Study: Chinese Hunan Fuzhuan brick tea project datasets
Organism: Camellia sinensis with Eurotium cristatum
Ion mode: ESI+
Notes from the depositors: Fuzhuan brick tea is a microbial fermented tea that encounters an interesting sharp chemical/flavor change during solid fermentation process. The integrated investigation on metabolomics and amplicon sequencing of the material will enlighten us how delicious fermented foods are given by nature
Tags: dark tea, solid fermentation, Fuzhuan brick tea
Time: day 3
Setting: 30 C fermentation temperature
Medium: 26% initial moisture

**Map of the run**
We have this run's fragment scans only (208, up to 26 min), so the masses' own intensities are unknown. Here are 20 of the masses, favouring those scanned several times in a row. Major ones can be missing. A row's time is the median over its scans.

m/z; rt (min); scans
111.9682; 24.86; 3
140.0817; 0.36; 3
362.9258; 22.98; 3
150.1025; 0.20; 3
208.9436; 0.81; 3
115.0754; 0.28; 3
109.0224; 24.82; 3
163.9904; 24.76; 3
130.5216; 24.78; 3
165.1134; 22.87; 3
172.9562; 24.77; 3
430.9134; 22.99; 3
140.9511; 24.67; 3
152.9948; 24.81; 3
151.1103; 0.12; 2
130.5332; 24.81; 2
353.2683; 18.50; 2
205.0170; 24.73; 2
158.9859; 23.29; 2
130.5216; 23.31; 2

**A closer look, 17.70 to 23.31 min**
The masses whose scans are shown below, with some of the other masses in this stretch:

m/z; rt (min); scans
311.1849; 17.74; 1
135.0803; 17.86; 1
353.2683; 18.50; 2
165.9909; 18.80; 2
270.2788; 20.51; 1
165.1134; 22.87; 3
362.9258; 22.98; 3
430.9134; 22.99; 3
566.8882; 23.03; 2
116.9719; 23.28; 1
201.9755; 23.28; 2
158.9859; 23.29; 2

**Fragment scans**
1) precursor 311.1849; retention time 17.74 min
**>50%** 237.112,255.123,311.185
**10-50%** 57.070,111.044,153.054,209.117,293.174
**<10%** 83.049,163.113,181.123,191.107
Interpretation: Ion C17H27O5+, likely [M+H]+ of C17H26O5; structure open.
Fragment ions: 311.185 = C17H27O5+ (precursor); 293.174 = C17H25O4+ (H2O lost); 255.123 = C13H19O5+ (C4H8 lost); 237.112 = C13H17O4+ (C4H10O lost); 209.117 = C12H17O3+ (C5H10O2 lost); 191.107 = C12H15O2+ (C5H12O3 lost); 181.123 = C11H17O2+ (C6H10O3 lost); 163.113 = C11H15O+ (C6H12O4 lost); 153.054 = C8H9O3+ (C9H18O2 lost); 111.044 = C6H7O2+; 83.049 = C5H7O+; 57.070 = C4H9+

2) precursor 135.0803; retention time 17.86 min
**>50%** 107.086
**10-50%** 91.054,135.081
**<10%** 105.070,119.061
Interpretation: Ion C9H11O+, likely [M+H]+ of C9H10O; structure open.
Ranked candidates for C9H10O [M+H]+: 15% 3,4-Dimethylbenzaldehyde, Cc1ccc(C=O)cc1C; 7% 2,4-Dimethylbenzaldehyde, Cc1ccc(C=O)c(C)c1; 4% 3,5-Dimethylbenzaldehyde, Cc1cc(C)cc(C=O)c1; 74% something else
Fragment ions: 135.081 = C9H11O+ (precursor); 107.086 = C8H11+ (CO lost); 105.070 = C8H9+ (CH2O lost); 91.054 = C7H7+ (C2H4O lost)

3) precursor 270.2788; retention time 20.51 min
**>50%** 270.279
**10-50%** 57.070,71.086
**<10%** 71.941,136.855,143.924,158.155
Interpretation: Ion C17H36NO+, likely [M+H]+ of C17H35NO; structure open.
Fragment ions: 270.279 = C17H36NO+ (precursor); 158.155 = C9H20NO+ (C8H16 lost); 71.086 = C5H11+ (C12H25NO lost); 57.070 = C4H9+

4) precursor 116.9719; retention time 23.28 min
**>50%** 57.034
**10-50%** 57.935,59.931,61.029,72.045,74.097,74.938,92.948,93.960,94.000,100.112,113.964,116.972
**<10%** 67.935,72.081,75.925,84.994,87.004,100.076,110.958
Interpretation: No formula scored well. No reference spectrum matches.

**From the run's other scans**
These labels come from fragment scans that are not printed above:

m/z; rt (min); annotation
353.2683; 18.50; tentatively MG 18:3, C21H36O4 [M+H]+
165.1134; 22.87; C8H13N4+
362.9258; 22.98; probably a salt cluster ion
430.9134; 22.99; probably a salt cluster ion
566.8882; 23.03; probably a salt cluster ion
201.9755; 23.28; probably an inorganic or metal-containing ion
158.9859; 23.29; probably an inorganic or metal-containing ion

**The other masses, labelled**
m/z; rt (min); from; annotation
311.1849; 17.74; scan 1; probably C17H26O5 [M+H]+
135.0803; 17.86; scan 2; probably C9H10O [M+H]+
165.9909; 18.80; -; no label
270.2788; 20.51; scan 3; probably C17H35NO [M+H]+
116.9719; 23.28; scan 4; no label